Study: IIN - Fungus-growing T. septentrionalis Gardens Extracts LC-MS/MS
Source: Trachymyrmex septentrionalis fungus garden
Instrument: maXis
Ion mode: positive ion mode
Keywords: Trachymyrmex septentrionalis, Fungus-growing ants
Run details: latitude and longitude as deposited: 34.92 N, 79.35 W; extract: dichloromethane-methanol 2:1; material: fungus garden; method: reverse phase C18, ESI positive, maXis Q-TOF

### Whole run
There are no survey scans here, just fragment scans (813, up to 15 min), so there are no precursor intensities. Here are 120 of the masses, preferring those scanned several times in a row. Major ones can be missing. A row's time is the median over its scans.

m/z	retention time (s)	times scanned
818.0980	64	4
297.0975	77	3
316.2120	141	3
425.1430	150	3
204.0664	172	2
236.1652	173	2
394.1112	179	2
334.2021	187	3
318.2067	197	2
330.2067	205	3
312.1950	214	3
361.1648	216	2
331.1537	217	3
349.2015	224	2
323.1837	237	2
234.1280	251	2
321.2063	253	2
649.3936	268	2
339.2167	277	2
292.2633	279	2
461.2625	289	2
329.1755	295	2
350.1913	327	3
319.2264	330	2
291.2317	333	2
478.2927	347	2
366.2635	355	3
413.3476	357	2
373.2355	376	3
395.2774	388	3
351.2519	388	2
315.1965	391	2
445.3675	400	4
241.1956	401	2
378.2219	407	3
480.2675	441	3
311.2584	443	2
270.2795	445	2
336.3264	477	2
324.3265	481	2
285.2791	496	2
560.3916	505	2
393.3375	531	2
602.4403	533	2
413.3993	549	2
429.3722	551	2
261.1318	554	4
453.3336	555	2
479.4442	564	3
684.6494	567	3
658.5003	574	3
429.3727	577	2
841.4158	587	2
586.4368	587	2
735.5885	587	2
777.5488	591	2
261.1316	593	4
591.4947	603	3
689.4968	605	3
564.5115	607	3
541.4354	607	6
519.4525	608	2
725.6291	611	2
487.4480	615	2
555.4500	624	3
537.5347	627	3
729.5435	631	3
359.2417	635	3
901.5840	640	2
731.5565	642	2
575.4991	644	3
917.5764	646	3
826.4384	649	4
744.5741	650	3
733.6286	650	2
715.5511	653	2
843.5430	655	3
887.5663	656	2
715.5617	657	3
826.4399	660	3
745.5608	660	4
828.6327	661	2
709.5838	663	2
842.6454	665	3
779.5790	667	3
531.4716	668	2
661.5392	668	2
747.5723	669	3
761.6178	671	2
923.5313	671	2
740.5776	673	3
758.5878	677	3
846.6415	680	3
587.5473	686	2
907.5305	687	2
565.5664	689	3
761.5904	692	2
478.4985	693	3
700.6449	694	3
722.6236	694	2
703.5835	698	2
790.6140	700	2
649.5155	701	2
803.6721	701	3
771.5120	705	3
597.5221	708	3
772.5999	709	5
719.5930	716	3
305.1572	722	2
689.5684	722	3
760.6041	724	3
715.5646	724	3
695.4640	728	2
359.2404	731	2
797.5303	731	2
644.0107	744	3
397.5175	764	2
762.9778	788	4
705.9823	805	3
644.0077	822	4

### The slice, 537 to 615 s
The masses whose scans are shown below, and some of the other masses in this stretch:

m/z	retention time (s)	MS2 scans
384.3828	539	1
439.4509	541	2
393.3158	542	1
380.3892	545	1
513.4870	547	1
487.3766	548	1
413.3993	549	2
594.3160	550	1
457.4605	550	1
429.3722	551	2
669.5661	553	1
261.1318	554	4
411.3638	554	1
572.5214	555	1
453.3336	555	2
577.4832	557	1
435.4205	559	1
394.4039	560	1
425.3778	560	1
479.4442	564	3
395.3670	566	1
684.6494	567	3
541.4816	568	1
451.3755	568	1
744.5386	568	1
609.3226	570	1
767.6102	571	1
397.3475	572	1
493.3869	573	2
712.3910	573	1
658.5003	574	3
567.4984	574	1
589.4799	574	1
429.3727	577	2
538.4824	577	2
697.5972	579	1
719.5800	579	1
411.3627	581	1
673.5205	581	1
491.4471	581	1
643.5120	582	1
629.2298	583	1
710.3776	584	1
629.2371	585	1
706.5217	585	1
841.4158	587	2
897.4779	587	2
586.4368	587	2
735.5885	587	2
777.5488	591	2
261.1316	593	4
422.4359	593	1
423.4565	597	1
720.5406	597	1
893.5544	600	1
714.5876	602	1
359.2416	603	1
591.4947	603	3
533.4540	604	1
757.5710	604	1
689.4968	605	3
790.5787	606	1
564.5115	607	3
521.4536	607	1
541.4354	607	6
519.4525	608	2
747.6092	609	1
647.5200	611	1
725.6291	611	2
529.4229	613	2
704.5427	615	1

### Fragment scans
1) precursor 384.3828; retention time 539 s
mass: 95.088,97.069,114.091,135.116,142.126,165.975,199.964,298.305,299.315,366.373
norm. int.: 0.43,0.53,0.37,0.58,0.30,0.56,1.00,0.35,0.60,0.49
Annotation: Tentative composition C24H50NO2+. Some main peaks are unassigned, so the spectrum may be mixed.

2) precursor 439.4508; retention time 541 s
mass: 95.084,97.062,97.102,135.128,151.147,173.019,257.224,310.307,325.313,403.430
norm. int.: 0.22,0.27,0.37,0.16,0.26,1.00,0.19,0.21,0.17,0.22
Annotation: Mass differences fit 2 H2O to 403.430. By mass alone: 97.102 C7H13+.

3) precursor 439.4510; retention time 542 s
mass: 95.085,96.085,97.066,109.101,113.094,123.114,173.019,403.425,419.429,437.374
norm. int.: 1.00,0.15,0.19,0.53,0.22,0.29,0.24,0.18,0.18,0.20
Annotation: Tentative composition C29H59O2+.

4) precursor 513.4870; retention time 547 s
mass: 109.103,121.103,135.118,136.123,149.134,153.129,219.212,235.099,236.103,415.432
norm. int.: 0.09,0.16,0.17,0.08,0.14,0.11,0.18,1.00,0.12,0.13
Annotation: By mass alone: 153.129 C10H17O+.

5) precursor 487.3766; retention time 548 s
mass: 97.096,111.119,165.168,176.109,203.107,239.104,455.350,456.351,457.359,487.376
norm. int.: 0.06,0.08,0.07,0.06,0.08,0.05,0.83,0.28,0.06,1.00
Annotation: Tentative composition C31H51O4+. Estimated probability 0.59.
Peak assignments: 203.107 C13H15O2+; 455.350 C30H47O3+ (loss of CH4O); 487.376 C31H51O4+ precursor

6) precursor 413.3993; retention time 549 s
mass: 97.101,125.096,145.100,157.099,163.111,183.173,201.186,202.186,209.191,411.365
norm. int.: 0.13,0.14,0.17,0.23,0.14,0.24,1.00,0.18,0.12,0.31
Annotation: By mass alone: 97.101 C7H13+.

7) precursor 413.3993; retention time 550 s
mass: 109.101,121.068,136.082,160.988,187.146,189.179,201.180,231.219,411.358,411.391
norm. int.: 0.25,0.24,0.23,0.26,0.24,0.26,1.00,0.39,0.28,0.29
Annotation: By mass alone: 109.101 C8H13+.

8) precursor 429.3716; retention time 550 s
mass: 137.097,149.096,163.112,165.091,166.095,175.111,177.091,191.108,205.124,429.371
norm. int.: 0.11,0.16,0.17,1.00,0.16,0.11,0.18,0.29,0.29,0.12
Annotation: C29H49O2+; most likely C29H48O2 as [M+H]+. No structure assigned. Estimated probability 0.72.
Peak assignments: 137.097 C9H13O+; 149.096 C10H13O+; 163.112 C11H15O+; 165.091 C10H13O2+; 175.111 C12H15O+; 177.091 C11H13O2+; 205.124 C13H17O2+; 429.371 C29H49O2+ precursor

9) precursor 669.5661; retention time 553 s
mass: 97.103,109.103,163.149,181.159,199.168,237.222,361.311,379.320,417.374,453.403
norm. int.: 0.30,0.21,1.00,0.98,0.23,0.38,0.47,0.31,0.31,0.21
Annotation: By mass alone: 163.149 C12H19+.

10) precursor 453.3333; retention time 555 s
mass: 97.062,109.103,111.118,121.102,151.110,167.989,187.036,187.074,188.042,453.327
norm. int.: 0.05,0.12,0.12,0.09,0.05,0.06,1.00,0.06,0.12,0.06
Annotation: Tentative composition C28H46NaO3+. Another ion of the same compound would help confirm this. Estimated probability 0.80.
Peak assignments: 97.062 C4H10NaO+; 111.118 C8H15+; 121.102 C9H13+; 187.036 C9H8NaO3+

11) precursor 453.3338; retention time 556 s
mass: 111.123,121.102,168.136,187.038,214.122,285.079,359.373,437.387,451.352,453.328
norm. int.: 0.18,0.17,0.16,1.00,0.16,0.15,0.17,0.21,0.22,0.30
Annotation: Tentative composition C28H46NaO3+. Another ion of the same compound would help confirm this. Some main peaks are unassigned, so the spectrum may be mixed.

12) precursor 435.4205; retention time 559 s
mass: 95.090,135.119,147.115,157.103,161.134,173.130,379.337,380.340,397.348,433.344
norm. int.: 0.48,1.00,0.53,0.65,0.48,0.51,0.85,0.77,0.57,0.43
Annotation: Unknown.

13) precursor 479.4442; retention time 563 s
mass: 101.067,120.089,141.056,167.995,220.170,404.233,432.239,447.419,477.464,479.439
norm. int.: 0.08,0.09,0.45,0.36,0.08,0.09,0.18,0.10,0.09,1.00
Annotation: The ion is C29H60NaO3+. Another ion of the same compound would help confirm this.

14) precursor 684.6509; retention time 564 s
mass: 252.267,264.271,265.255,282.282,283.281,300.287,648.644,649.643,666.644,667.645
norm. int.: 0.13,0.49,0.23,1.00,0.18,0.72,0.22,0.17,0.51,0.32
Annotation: The ion is C42H86NO5+. Estimated probability 1.00.
Peak assignments: 252.267 C17H34N+; 264.271 C18H34N+; 300.287 C18H38NO2+; 666.644 C42H84NO4+ (loss of H2O)

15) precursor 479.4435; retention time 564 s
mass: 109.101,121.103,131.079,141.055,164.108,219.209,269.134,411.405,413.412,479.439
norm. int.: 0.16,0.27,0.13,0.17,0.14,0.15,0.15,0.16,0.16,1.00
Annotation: Tentative composition C29H60NaO3+. Another ion of the same compound would help confirm this.

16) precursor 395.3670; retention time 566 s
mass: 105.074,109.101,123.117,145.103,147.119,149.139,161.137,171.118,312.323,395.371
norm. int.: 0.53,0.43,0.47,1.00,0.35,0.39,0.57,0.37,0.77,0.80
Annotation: By mass alone: 171.118 C13H15+, 149.139 C5H17N4O+, 123.117 C9H15+, 109.101 C8H13+.

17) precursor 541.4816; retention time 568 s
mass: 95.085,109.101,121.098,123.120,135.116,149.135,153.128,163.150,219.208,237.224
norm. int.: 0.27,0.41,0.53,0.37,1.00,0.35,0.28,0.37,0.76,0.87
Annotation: Tentative composition C33H65O5+. Some main peaks are unassigned, so the spectrum may be mixed.

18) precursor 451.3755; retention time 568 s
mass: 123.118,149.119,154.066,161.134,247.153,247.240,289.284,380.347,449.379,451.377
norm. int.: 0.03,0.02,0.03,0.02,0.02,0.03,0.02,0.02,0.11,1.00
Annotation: By mass alone: 161.134 C12H17+.

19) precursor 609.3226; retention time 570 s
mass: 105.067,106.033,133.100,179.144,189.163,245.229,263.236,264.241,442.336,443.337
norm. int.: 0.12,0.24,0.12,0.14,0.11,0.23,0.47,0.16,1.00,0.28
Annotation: No annotation.

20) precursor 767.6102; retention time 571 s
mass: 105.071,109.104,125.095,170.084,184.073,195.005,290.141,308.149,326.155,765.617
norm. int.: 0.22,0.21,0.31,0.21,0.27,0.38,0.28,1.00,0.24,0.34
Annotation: By mass alone: 105.071 C8H9+.

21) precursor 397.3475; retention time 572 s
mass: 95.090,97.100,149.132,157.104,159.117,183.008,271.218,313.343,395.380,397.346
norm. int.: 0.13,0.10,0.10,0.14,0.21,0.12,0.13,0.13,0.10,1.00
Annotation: By mass alone: 159.117 C12H15+, 149.132 C11H17+.

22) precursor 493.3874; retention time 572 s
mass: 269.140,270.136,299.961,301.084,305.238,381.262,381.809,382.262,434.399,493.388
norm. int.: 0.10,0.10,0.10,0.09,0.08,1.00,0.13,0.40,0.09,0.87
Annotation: C28H54NaO5+; most likely C28H54O5 as [M+Na]+. No structure assigned. This scan alone may not settle the call. Estimated probability 0.78.
Candidates for C28H54O5 [M+Na]+, with the chance of each: 2-ethylhexyl 6-[6-(2-ethylhexoxy)-6-oxohexoxy]hexanoate, CCCCC(CC)COC(=O)CCCCCOCCCCCC(=O)OCC(CC)CCCC 17%; none of these 83%
Peak assignments: 381.262 C20H38NaO5+ (loss of C8H16); 493.388 C28H54NaO5+ precursor

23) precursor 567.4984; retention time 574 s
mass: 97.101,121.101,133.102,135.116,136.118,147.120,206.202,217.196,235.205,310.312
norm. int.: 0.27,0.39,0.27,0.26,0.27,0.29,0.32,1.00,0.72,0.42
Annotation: Tentative composition C35H67O5+. Some main peaks are unassigned, so the spectrum may be mixed.

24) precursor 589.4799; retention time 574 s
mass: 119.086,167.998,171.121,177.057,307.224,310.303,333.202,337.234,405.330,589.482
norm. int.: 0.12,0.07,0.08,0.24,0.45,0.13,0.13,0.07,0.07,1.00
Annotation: By mass alone: 119.086 C9H11+.

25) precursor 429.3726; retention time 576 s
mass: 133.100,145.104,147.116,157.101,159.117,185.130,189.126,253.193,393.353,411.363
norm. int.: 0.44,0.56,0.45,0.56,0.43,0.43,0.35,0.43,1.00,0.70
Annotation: The ion is C29H49O2+. Estimated probability 0.99.
Peak assignments: 133.100 C10H13+; 147.116 C11H15+; 157.101 C12H13+; 159.117 C12H15+; 189.126 C13H17O+; 393.353 C29H45+ (loss of 2 H2O); 411.363 C29H47O+ (loss of H2O)

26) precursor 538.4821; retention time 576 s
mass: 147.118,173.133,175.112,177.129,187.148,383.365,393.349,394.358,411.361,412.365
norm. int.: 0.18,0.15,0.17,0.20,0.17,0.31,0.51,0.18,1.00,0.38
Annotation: Tentative composition C33H64NO4+. Some main peaks are unassigned, so the spectrum may be mixed.

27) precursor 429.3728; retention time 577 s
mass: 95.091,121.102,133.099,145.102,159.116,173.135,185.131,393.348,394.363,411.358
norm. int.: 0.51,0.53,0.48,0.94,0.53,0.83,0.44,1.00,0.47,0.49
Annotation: The ion is C29H49O2+. Some main peaks are unassigned, so the spectrum may be mixed.

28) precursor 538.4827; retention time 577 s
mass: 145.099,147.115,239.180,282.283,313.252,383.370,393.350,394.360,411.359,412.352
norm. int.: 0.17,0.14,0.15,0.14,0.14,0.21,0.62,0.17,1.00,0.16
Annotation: Tentative composition C33H64NO4+. Some main peaks are unassigned, so the spectrum may be mixed.

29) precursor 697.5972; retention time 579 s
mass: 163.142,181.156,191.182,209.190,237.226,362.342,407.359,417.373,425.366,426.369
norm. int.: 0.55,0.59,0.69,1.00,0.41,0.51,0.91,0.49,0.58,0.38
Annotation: No confident match or formula.

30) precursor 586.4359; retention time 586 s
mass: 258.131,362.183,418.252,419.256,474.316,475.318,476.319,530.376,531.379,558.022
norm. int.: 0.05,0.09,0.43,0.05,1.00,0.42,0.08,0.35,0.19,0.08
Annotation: C36H61NO3P+; most likely C36H60NO3P as [M+H]+. No structure assigned. Estimated probability 0.76. Class: Benzene and substituted derivatives. This scan alone may not settle the call.
Candidates for C36H60NO3P [M+H]+, with the chance of each: CCCCN(CCCC)P(=O)(Oc1ccc(C(C)(C)C)cc1C(C)(C)C)Oc1ccc(C(C)(C)C)cc1C(C)(C)C (in silico) 9%; CC(C)(C)c1cc(C(C)(C)C)c(OP(N)(=O)Oc2c(C(C)(C)C)cc(C(C)(C)C)cc2C(C)(C)C)c(C(C)(C)C)c1 (in silico) 3%; none of these 88%
Peak assignments: 418.252 C24H37NO3P+ (loss of C12H24); 474.316 C28H45NO3P+ (loss of C8H16); 530.376 C32H53NO3P+ (loss of C4H8)

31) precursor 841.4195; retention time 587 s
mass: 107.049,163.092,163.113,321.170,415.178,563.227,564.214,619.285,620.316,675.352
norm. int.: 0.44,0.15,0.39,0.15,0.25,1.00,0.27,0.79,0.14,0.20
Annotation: [M+H]+ of C49H60O12; best candidate, uncertain: CC(C)(C)c1cc(CCC(=O)OCC(COC(=O)CCc2ccc(O)cc2)(COC(=O)CCc2ccc(O)cc2)COC(=O)CCc2ccc(O)cc2)cc(C(C)(C)C)c1O. This scan alone may not settle the call. Estimated probability 0.59.
Candidates for C49H60O12 [M+H]+, with the chance of each: CC(C)(C)c1cc(CCC(=O)OCC(COC(=O)CCc2ccc(O)cc2)(COC(=O)CCc2ccc(O)cc2)COC(=O)CCc2ccc(O)cc2)cc(C(C)(C)C)c1O 59%; none of these 41%
Peak assignments: 107.049 C7H7O+; 163.113 C11H15O+; 321.170 C18H25O5+; 415.178 C16H31O12+; 563.227 C32H35O9+; 619.285 C36H43O9+

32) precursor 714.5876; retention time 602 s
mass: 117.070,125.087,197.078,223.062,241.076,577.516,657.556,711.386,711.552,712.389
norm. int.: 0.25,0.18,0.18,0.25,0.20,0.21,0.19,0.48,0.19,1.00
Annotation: By mass alone: 117.070 C9H9+.

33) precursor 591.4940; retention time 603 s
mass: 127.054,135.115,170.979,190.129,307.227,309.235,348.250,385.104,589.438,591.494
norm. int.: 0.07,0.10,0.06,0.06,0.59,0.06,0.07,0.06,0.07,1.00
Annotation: By mass alone: 127.054 C10H7+.

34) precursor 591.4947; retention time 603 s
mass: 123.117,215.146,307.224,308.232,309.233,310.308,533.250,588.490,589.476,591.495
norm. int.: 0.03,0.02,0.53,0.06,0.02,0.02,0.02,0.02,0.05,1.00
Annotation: Tentative composition C35H68NaO5+. Estimated probability 0.66.
Peak assignments: 123.117 C9H15+; 591.495 C35H68NaO5+ precursor

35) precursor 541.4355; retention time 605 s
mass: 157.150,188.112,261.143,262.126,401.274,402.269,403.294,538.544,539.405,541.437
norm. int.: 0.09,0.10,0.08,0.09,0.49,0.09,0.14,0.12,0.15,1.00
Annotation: Tentative composition C30H63NaO4P+. Another ion of the same compound would help confirm this.

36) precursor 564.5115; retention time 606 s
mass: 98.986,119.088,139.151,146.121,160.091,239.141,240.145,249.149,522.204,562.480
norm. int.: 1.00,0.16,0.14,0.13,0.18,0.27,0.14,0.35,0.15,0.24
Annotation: Tentative composition C32H71NO4P+.

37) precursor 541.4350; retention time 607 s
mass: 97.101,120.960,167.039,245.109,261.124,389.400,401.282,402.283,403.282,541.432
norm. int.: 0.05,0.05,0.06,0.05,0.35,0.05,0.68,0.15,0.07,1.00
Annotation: Tentative composition C30H63NaO4P+. Another ion of the same compound would help confirm this.

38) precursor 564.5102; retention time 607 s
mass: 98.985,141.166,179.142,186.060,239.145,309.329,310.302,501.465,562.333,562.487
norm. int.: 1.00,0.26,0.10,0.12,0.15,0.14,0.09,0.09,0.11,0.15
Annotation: Tentative composition C32H71NO4P+. This scan alone may not settle the call. Estimated probability 0.70.
Candidates for C32H67O4P [M+NH4]+, with the chance of each: Dihexadecyl hydrogen phosphate, CCCCCCCCCCCCCCCCOP(=O)(O)OCCCCCCCCCCCCCCCC 24%; none of these 76%
Peak assignments: 98.985 H4O4P+; 179.142 C12H19O+

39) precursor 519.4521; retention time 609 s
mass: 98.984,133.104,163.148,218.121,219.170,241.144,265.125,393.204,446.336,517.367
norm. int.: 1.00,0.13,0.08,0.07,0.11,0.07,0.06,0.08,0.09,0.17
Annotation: Tentative composition C30H64O4P+. This scan alone may not settle the call. Estimated probability 0.78.
Candidates for C30H63O4P [M+H]+, with the chance of each: tris-decyl phosphate, CCCCCCCCCCOP(=O)(OCCCCCCCCCC)OCCCCCCCCCC 15%; none of these 85%
Peak assignments: 98.984 H4O4P+; 163.148 C12H19+

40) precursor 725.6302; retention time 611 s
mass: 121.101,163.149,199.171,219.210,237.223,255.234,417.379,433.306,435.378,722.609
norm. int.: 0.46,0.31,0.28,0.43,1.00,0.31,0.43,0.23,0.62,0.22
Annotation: By mass alone: 163.149 C12H19+, 121.101 C9H13+.

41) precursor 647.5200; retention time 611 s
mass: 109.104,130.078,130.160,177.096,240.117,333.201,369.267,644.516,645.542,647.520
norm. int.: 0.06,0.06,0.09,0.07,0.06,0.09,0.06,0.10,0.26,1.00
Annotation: By mass alone: 130.160 C8H20N+.

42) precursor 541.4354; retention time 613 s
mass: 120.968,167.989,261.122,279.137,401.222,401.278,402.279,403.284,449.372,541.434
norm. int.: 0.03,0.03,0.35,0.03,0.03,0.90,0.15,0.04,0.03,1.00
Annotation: Tentative composition C30H63NaO4P+. Another ion of the same compound would help confirm this. Estimated probability 0.59.
Peak assignments: 261.122 C10H23NaO4P+; 401.278 C20H43NaO4P+ (loss of C10H20); 541.434 C30H63NaO4P+ precursor

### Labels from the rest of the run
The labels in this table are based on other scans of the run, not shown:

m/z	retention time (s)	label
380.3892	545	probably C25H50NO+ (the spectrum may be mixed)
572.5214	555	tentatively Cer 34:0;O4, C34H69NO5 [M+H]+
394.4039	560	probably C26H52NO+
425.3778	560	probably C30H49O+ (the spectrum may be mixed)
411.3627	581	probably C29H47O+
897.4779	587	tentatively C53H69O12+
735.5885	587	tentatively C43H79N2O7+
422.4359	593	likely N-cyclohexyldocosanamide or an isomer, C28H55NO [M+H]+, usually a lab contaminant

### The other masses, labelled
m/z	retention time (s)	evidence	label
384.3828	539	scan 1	tentatively C24H50NO2+ (the spectrum may be mixed)
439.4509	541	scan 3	tentatively C29H59O2+
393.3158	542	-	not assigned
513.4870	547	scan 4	not assigned
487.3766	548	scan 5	tentatively C31H51O4+
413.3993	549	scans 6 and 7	not assigned
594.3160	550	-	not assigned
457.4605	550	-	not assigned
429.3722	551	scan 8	probably C29H48O2 [M+H]+
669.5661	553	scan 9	not assigned
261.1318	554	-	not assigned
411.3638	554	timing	probably [M+H-H2O]+ of the molecule that gives 429.3722 (C29H48O2)
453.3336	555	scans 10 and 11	tentatively C28H46NaO3+
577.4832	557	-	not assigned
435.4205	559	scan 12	not assigned
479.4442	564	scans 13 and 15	probably C29H60NaO3+
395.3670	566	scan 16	not assigned
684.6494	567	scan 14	C42H86NO5+
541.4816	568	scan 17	tentatively C33H65O5+ (the spectrum may be mixed)
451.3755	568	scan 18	not assigned
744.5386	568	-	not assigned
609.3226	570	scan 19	not assigned
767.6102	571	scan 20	not assigned
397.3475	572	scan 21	not assigned
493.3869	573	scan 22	probably C28H54O5 [M+Na]+
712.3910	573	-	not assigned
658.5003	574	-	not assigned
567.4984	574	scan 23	tentatively C35H67O5+ (the spectrum may be mixed)
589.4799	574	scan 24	not assigned
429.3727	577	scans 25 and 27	C29H49O2+
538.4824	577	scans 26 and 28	tentatively C33H64NO4+ (the spectrum may be mixed)
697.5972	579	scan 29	not assigned
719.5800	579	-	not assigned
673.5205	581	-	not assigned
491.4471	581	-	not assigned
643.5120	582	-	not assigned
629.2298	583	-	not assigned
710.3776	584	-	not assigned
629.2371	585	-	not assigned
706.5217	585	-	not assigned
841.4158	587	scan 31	tentatively CC(C)(C)c1cc(CCC(=O)OCC(COC(=O)CCc2ccc(O)cc2)(COC(=O)CCc2ccc(O)cc2)COC(=O)CCc2ccc(O)cc2)cc(C(C)(C)C)c1O, C49H60O12 [M+H]+, usually a lab contaminant
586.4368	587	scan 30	probably C36H60NO3P [M+H]+
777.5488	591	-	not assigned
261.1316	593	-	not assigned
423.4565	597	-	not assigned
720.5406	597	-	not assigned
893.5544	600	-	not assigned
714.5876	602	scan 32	not assigned
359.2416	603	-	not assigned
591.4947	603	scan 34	tentatively C35H68NaO5+
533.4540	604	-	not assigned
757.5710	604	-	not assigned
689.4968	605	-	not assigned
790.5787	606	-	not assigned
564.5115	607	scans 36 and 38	tentatively C32H71NO4P+
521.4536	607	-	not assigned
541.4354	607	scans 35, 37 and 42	tentatively C30H63NaO4P+
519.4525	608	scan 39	tentatively C30H64O4P+
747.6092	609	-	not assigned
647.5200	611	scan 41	not assigned
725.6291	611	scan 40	not assigned
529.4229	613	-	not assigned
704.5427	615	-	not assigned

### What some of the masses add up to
- At 551 s, 2 masses probably come from one molecule, C29H48O2: 429.3722 [M+H]+ and 411.3638 [M+H-H2O]+.